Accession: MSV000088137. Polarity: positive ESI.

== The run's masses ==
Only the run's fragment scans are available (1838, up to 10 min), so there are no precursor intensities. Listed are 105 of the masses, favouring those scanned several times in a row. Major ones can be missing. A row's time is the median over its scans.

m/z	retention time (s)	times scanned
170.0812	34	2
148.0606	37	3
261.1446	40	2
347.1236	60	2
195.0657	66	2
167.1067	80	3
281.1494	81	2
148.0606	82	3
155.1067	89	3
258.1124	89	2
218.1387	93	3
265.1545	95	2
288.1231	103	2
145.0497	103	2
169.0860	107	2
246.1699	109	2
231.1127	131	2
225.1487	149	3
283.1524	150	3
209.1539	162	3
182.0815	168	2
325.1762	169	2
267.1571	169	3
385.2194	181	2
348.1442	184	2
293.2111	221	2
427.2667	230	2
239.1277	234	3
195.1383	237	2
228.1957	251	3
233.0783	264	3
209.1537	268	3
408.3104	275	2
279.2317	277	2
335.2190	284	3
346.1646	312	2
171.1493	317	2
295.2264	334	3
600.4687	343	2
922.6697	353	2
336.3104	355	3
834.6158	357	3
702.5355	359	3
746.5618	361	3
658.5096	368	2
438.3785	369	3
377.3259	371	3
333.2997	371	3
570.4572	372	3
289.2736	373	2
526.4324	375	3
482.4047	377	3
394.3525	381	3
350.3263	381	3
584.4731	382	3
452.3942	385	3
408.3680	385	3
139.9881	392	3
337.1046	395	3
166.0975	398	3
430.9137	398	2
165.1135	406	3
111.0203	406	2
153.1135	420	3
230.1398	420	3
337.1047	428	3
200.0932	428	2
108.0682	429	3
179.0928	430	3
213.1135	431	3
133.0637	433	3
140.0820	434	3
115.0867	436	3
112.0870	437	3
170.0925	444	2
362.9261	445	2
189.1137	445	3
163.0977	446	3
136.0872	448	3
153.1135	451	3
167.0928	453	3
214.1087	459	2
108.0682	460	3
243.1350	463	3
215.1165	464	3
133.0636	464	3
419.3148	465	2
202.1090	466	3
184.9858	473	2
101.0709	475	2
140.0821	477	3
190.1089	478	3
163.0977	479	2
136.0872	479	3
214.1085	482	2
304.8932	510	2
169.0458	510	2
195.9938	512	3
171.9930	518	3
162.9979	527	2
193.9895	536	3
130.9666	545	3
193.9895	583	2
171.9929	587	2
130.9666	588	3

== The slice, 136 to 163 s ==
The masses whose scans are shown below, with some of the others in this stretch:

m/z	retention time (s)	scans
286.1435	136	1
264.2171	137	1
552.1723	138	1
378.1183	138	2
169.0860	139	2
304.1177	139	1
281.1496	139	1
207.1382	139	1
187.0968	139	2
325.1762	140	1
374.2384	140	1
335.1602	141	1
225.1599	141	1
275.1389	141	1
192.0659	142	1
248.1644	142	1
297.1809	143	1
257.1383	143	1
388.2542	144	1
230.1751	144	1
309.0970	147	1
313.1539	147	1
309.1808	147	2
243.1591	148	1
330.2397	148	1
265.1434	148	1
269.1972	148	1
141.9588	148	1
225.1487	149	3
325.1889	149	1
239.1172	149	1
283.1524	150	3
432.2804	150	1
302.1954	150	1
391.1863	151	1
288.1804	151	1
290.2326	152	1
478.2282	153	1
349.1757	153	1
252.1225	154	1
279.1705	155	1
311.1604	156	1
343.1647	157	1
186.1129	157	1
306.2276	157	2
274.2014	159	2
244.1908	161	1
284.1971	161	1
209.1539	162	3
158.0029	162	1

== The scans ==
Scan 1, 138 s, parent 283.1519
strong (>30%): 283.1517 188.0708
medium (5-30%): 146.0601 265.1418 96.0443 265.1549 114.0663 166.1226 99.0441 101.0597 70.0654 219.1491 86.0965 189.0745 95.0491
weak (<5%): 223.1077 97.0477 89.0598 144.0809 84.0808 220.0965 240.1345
Mass differences fit H2O to 265.1418. Small ions: 144.0809 C10H10N+, 114.0663 C4H8N3O+, 101.0597 C5H9O2+, 99.0441 C5H7O2+, 96.0443 C5H6NO+, 95.0491 C6H7O+, 89.0598 C4H9O2+, 86.0965 C5H12N+, 84.0808 C5H10N+, 70.0654 C4H8N+. Commonly read as 86.0965 (leucine or isoleucine immonium), 70.0654 (proline immonium), though other structures fit. Formula: undetermined. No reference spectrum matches.

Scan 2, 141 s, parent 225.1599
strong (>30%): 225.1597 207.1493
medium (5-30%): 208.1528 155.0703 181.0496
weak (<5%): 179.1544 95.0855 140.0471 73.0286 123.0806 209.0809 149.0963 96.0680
Ion C12H21N2O2+, likely [M+H]+ of C12H20N2O2; structure open. (p = 0.98).
Fragment ions: 225.1597: C12H21N2O2+ (precursor); 207.1493: C12H19N2O+ (loss of H2O); 179.1544: C11H19N2+ (loss of CH2O2); 123.0806: C8H11O+; 95.0855: C7H11+; 73.0286: C3H5O2+

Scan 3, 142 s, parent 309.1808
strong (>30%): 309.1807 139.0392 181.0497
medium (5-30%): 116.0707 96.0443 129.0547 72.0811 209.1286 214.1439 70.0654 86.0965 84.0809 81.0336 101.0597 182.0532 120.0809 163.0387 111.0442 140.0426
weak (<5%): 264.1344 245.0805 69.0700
Ion C16H25N2O4+, likely [M+H]+ of C16H24N2O4; structure open. A better scan would help confirm this. (p = 0.75).
Fragment ions: 309.1807: C16H25N2O4+ (precursor); 214.1439: C11H20NO3+ (loss of C5H5NO); 209.1286: C11H17N2O2+; 181.0497: C9H9O4+; 163.0387: C9H7O3+; 139.0392: C7H7O3+; 129.0547: C6H9O3+; 120.0809: C8H10N+; 116.0707: C5H10NO2+; 111.0442: C6H7O2+; 101.0597: C5H9O2+; 96.0443: C5H6NO+; 86.0965: C5H12N+; 84.0809: C5H10N+; 81.0336: C5H5O+; 72.0811: C4H10N+; 70.0654: C4H8N+; 69.0700: C5H9+

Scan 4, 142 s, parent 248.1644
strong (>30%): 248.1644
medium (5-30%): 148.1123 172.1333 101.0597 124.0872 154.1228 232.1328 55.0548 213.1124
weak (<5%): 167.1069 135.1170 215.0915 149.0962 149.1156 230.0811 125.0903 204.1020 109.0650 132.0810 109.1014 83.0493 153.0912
The ion is C15H22NO2+. (p = 0.98).
Fragment ions: 248.1644: C15H22NO2+ (precursor); 232.1328: C14H18NO2+ (loss of CH4); 204.1020: C12H14NO2+ (loss of C3H8); 172.1333: C9H18NO2+ (loss of C6H4); 167.1069: C10H15O2+ (loss of C5H7N); 154.1228: C9H16NO+ (loss of C6H6O); 153.0912: C9H13O2+ (loss of C6H9N); 149.0962: C10H13O+ (loss of C5H9NO); 148.1123: C10H14N+; 135.1170: C10H15+; 132.0810: C9H10N+; 109.1014: C8H13+; 109.0650: C7H9O+; 101.0597: C5H9O2+; 83.0493: C5H7O+; 55.0548: C4H7+

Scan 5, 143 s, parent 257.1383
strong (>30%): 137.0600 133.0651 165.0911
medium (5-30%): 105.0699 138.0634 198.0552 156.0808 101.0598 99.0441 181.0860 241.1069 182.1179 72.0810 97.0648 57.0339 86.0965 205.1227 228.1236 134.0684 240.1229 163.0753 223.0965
Ion C13H21O5+, likely [M+H]+ of C13H20O5; structure open. (p = 0.94).
Chance of each structure for C13H20O5 [M+H]+: 2-[4-(3-Hydroxypropyl)-2-methoxyphenoxy]-1,3-propanediol, COc1cc(CCCO)ccc1OC(CO)CO 0.17; not listed 0.83
Fragment ions: 241.1069: C12H17O5+ (loss of CH4); 223.0965: C12H15O4+; 181.0860: C10H13O3+ (loss of C3H8O2); 165.0911: C10H13O2+ (loss of C3H8O3); 163.0753: C10H11O2+; 137.0600: C8H9O2+; 133.0651: C9H9O+; 105.0699: C8H9+; 101.0598: C5H9O2+; 99.0441: C5H7O2+; 97.0648: C6H9O+; 57.0339: C3H5O+

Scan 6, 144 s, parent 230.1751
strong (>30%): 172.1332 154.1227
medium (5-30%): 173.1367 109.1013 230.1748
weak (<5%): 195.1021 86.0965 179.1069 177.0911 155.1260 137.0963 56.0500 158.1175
Ion C12H24NO3+, likely [M+H]+ of C12H23NO3; structure open. (p = 0.97).
Fragment ions: 230.1748: C12H24NO3+ (precursor); 172.1332: C9H18NO2+ (loss of C3H6O); 154.1227: C9H16NO+ (loss of C3H8O2); 109.1013: C8H13+; 86.0965: C5H12N+

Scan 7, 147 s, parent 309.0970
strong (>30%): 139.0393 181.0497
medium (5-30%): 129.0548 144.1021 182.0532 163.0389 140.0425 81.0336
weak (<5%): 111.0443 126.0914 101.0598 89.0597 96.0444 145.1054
Tentative composition C15H17O7+. (p = 0.88).
Fragment ions: 181.0497: C9H9O4+; 163.0389: C9H7O3+; 139.0393: C7H7O3+; 129.0548: C6H9O3+; 111.0443: C6H7O2+; 81.0336: C5H5O+

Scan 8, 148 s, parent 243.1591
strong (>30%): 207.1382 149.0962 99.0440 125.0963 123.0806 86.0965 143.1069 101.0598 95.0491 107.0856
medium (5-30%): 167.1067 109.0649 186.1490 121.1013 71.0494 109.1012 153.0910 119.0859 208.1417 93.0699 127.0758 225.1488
Mass differences fit H2O to 225.1488, 2 H2O to 207.1382. Small ions: 143.1069 C8H15O2+, 127.0758 C7H11O2+, 125.0963 C8H13O+, 123.0806 C8H11O+, 121.1013 C9H13+, 109.1012 C8H13+, 109.0649 C7H9O+, 107.0856 C8H11+, 101.0598 C5H9O2+, 99.0440 C5H7O2+, 93.0699 C7H9+, 86.0965 C5H12N+, 71.0494 C4H7O+. Commonly read as 86.0965 (leucine or isoleucine immonium), though other structures fit. Formula: undetermined. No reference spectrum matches.

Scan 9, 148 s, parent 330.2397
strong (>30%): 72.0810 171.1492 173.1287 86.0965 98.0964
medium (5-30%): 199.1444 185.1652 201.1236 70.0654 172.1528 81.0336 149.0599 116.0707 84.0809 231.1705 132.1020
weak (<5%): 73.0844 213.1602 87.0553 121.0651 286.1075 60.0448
Ion C16H32N3O4+, likely [M+H]+ of C16H31N3O4; structure open. (p = 0.93).
Chance of each structure for C16H31N3O4 [M+H]+: Val-Val-Leu, CC(C)CC(NC(=O)C(NC(=O)C(N)C(C)C)C(C)C)C(=O)O 0.29; Val-Val-Ile, CCC(C)C(NC(=O)C(NC(=O)C(N)C(C)C)C(C)C)C(=O)O 0.18; not listed 0.53
Fragment ions: 231.1705: C11H23N2O3+ (loss of C5H9NO); 213.1602: C11H21N2O2+; 201.1236: C9H17N2O3+; 199.1444: C10H19N2O2+; 185.1652: C10H21N2O+; 173.1287: C8H17N2O2+; 171.1492: C9H19N2O+; 149.0599: C9H9O2+; 132.1020: C6H14NO2+; 116.0707: C5H10NO2+; 98.0964: C6H12N+; 86.0965: C5H12N+; 84.0809: C5H10N+; 81.0336: C5H5O+; 72.0810: C4H10N+; 70.0654: C4H8N+

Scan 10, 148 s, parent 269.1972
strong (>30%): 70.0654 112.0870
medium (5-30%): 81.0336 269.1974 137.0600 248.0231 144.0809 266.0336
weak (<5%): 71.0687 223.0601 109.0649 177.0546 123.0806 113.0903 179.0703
Tentative composition C13H25N4O2+. (p = 0.71).
Fragment ions: 269.1974: C13H25N4O2+ (precursor); 144.0809: C10H10N+; 137.0600: C8H9O2+; 112.0870: C5H10N3+; 81.0336: C5H5O+; 70.0654: C4H8N+

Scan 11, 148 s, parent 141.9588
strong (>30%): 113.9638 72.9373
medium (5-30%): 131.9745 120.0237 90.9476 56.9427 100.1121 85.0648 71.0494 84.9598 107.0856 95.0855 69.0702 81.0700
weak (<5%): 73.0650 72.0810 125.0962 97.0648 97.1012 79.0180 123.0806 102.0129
Reads as inorganic or metal-containing ion. (p = 0.80)

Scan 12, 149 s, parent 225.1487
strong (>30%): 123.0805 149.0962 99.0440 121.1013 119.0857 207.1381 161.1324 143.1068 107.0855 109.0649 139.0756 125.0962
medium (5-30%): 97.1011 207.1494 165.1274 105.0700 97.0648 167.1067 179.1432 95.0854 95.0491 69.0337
The ion is C13H21O3+. (p = 1.00).
Fragment ions: 207.1381: C13H19O2+ (loss of H2O); 179.1432: C12H19O+ (loss of CH2O2); 167.1067: C10H15O2+ (loss of C3H6O); 165.1274: C11H17O+ (loss of C2H4O2); 161.1324: C12H17+ (loss of CH2O2 + H2O); 149.0962: C10H13O+ (loss of C3H8O2); 143.1068: C8H15O2+ (loss of C5H6O); 139.0756: C8H11O2+ (loss of C5H10O); 125.0962: C8H13O+; 123.0805: C8H11O+; 121.1013: C9H13+; 119.0857: C9H11+; 109.0649: C7H9O+; 107.0855: C8H11+; 105.0700: C8H9+; 99.0440: C5H7O2+; 97.1011: C7H13+; 97.0648: C6H9O+; 95.0854: C7H11+; 95.0491: C6H7O+; 69.0337: C4H5O+

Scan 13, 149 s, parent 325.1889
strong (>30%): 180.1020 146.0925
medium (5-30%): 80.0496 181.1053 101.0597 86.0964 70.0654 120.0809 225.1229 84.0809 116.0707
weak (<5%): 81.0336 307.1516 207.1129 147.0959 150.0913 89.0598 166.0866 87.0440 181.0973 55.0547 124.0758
Small ions: 146.0925 C5H12N3O2+, 120.0809 C8H10N+, 116.0707 C5H10NO2+, 101.0597 C5H9O2+, 86.0964 C5H12N+, 84.0809 C5H10N+, 80.0496 C5H6N+, 70.0654 C4H8N+. Formula: undetermined. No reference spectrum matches.

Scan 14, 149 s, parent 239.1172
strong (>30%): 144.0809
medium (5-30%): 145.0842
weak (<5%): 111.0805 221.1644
Tentative composition C15H15N2O+. (p = 0.62).
Chance of each structure for C15H14N2O [M+H]+: O=c1ccccn1CCc1c[nH]c2ccccc12 (in silico) 0.11; 1-[2-(1H-indol-3-yl)ethyl]pyrrole-2-carbaldehyde, O=Cc1cccn1CCc1c[nH]c2ccccc12 0.05; not listed 0.84
Fragment ions: 144.0809: C10H10N+ (loss of C5H5NO); 111.0805: C7H11O+

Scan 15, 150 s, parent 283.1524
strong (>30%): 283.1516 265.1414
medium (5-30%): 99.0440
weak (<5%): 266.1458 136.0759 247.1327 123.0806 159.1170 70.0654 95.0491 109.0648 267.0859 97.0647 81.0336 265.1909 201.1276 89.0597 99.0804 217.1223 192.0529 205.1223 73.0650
Mass differences fit H2O to 265.1414. Small ions: 159.1170 C12H15+, 136.0759 C8H10NO+, 123.0806 C8H11O+, 109.0648 C7H9O+, 99.0804 C6H11O+, 99.0440 C5H7O2+, 95.0491 C6H7O+, 89.0597 C4H9O2+, 81.0336 C5H5O+, 73.0650 C4H9O+, 70.0654 C4H8N+. Formula: undetermined. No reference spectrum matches.

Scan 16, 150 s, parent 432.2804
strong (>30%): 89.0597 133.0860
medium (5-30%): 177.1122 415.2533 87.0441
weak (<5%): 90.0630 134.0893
[M+NH4]+ of C18H38O10, probably Nonaethylene glycol, OCCOCCOCCOCCOCCOCCOCCOCCOCCO. (p = 0.88). Class: Organooxygen compounds.
Chance of each structure for C18H38O10 [M+NH4]+: Nonaethylene glycol, OCCOCCOCCOCCOCCOCCOCCOCCOCCO 0.88; not listed 0.12
Fragment ions: 415.2533: C18H39O10+ (loss of NH3); 177.1122: C8H17O4+ from *CCOCCOCCOCCO; 133.0860: C6H13O3+ from *CCOCCOCCO; 89.0597: C4H9O2+ from *CCOCCO; 87.0441: C4H7O2+

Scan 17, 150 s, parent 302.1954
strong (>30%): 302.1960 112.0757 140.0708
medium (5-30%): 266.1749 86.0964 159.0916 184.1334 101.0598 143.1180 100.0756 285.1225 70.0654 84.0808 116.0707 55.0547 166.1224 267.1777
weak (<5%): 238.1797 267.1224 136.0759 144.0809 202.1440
Ion C15H28NO5+, likely [M+H]+ of C15H27NO5; structure open. (p = 0.86).
Fragment ions: 302.1960: C15H28NO5+ (precursor); 266.1749: C15H24NO3+ (loss of 2 H2O); 238.1797: C14H24NO2+ (loss of CH2O2 + H2O); 202.1440: C10H20NO3+; 184.1334: C10H18NO2+; 166.1224: C10H16NO+; 144.0809: C10H10N+; 140.0708: C7H10NO2+; 136.0759: C8H10NO+; 116.0707: C5H10NO2+; 112.0757: C6H10NO+; 101.0598: C5H9O2+; 100.0756: C5H10NO+; 86.0964: C5H12N+; 84.0808: C5H10N+; 70.0654: C4H8N+; 55.0547: C4H7+

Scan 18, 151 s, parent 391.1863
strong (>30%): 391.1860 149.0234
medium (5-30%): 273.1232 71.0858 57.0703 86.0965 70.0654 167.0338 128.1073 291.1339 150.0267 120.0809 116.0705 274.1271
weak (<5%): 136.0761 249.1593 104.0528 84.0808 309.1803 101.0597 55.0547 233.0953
Tentative formulas, best first: C20H27N2O6+, score 0.61. Under C20H27N2O6+: fragment formulas: 309.1803 C16H25N2O4+, 291.1339 C15H19N2O4+, 273.1232 C15H17N2O3+, 249.1593 C14H21N2O2+, 167.0338 C8H7O4+, 149.0234 C8H5O3+, 136.0761 C8H10NO+, 128.1073 C7H14NO+, 120.0809 C8H10N+, 116.0705 C5H10NO2+, 101.0597 C5H9O2+, 86.0965 C5H12N+, 84.0808 C5H10N+, 71.0858 C5H11+, 70.0654 C4H8N+, 57.0703 C4H9+, 55.0547 C4H7+. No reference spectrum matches.

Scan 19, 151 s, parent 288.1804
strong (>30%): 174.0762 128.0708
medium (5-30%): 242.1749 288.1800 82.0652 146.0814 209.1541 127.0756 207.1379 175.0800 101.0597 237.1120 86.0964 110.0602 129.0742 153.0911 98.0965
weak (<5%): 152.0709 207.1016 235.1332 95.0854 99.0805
Ion C14H26NO5+, likely [M+H]+ of C14H25NO5; structure open. (p = 0.84). Class: Carboxylic acids and derivatives.
Fragment ions: 288.1800: C14H26NO5+ (precursor); 242.1749: C13H24NO3+ (loss of CH2O2); 235.1332: C14H19O3+ (loss of 2 H2O + NH3); 209.1541: C13H21O2+ (loss of CH5NO3); 207.1379: C13H19O2+; 207.1016: C12H15O3+; 174.0762: C7H12NO4+; 153.0911: C9H13O2+; 152.0709: C8H10NO2+; 146.0814: C6H12NO3+; 128.0708: C6H10NO2+; 127.0756: C7H11O2+; 110.0602: C6H8NO+; 101.0597: C5H9O2+; 99.0805: C6H11O+; 98.0965: C6H12N+; 95.0854: C7H11+; 86.0964: C5H12N+; 82.0652: C5H8N+

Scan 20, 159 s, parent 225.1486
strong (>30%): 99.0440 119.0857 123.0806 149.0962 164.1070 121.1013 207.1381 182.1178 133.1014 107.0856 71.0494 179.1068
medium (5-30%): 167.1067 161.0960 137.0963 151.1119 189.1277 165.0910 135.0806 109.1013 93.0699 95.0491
The ion is C13H21O3+. (p = 1.00).
Fragment ions: 207.1381: C13H19O2+ (loss of H2O); 189.1277: C13H17O+ (loss of 2 H2O); 179.1068: C11H15O2+ (loss of C2H6O); 167.1067: C10H15O2+ (loss of C3H6O); 165.0910: C10H13O2+ (loss of C3H8O); 161.0960: C11H13O+; 151.1119: C10H15O+ (loss of C3H6O2); 149.0962: C10H13O+ (loss of C3H8O2); 137.0963: C9H13O+ (loss of C4H8O2); 135.0806: C9H11O+ (loss of C4H10O2); 133.1014: C10H13+ (loss of C3H8O3); 123.0806: C8H11O+; 121.1013: C9H13+; 119.0857: C9H11+; 109.1013: C8H13+; 107.0856: C8H11+; 99.0440: C5H7O2+; 95.0491: C6H7O+; 93.0699: C7H9+; 71.0494: C4H7O+

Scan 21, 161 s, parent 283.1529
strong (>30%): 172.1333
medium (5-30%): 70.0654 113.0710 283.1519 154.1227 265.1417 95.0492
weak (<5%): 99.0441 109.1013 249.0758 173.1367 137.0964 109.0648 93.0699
Small ions: 154.1227 C9H16NO+, 113.0710 C5H9N2O+, 95.0492 C6H7O+, 70.0654 C4H8N+. Commonly read as 70.0654 (proline immonium), though other structures fit. Formula: undetermined. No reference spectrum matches.

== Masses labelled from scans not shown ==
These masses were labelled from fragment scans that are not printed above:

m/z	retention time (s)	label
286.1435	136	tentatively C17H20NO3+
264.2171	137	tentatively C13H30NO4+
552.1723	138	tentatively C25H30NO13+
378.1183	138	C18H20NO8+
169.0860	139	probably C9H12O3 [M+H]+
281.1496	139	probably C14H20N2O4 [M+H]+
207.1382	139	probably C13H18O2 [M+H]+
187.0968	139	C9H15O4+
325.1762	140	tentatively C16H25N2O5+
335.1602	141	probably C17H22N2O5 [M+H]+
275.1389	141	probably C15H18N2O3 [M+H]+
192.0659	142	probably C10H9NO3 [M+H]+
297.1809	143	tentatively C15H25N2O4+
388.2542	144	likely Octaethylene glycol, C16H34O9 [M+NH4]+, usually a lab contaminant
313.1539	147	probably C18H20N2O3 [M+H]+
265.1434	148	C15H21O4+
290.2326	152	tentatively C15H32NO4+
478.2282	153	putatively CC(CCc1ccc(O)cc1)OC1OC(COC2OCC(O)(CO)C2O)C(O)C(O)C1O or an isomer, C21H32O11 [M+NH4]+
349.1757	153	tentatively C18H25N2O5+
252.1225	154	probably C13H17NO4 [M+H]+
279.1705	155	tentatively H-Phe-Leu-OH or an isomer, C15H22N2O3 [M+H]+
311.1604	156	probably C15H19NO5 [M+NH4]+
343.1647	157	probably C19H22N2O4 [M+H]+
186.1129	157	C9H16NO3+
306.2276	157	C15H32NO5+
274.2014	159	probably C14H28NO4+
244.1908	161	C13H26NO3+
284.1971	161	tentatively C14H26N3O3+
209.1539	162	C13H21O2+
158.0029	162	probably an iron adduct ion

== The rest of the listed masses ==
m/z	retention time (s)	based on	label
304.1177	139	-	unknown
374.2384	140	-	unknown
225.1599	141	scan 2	probably C12H20N2O2 [M+H]+
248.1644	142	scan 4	C15H22NO2+
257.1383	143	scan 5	probably C13H20O5 [M+H]+
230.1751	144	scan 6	probably C12H23NO3 [M+H]+
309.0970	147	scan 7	tentatively C15H17O7+
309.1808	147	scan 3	probably C16H24N2O4 [M+H]+
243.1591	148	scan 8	unknown
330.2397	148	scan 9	probably C16H31N3O4 [M+H]+
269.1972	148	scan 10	tentatively C13H25N4O2+
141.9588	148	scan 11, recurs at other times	probably an inorganic or metal-containing ion (perhaps background, or a peak's tail)
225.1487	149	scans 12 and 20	C13H21O3+
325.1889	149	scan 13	unknown
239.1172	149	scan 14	tentatively C15H15N2O+
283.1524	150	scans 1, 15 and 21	unknown
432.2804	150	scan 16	likely Nonaethylene glycol, C18H38O10 [M+NH4]+, usually a lab contaminant
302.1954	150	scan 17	probably C15H27NO5 [M+H]+
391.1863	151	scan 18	unknown
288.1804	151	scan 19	probably C14H25NO5 [M+H]+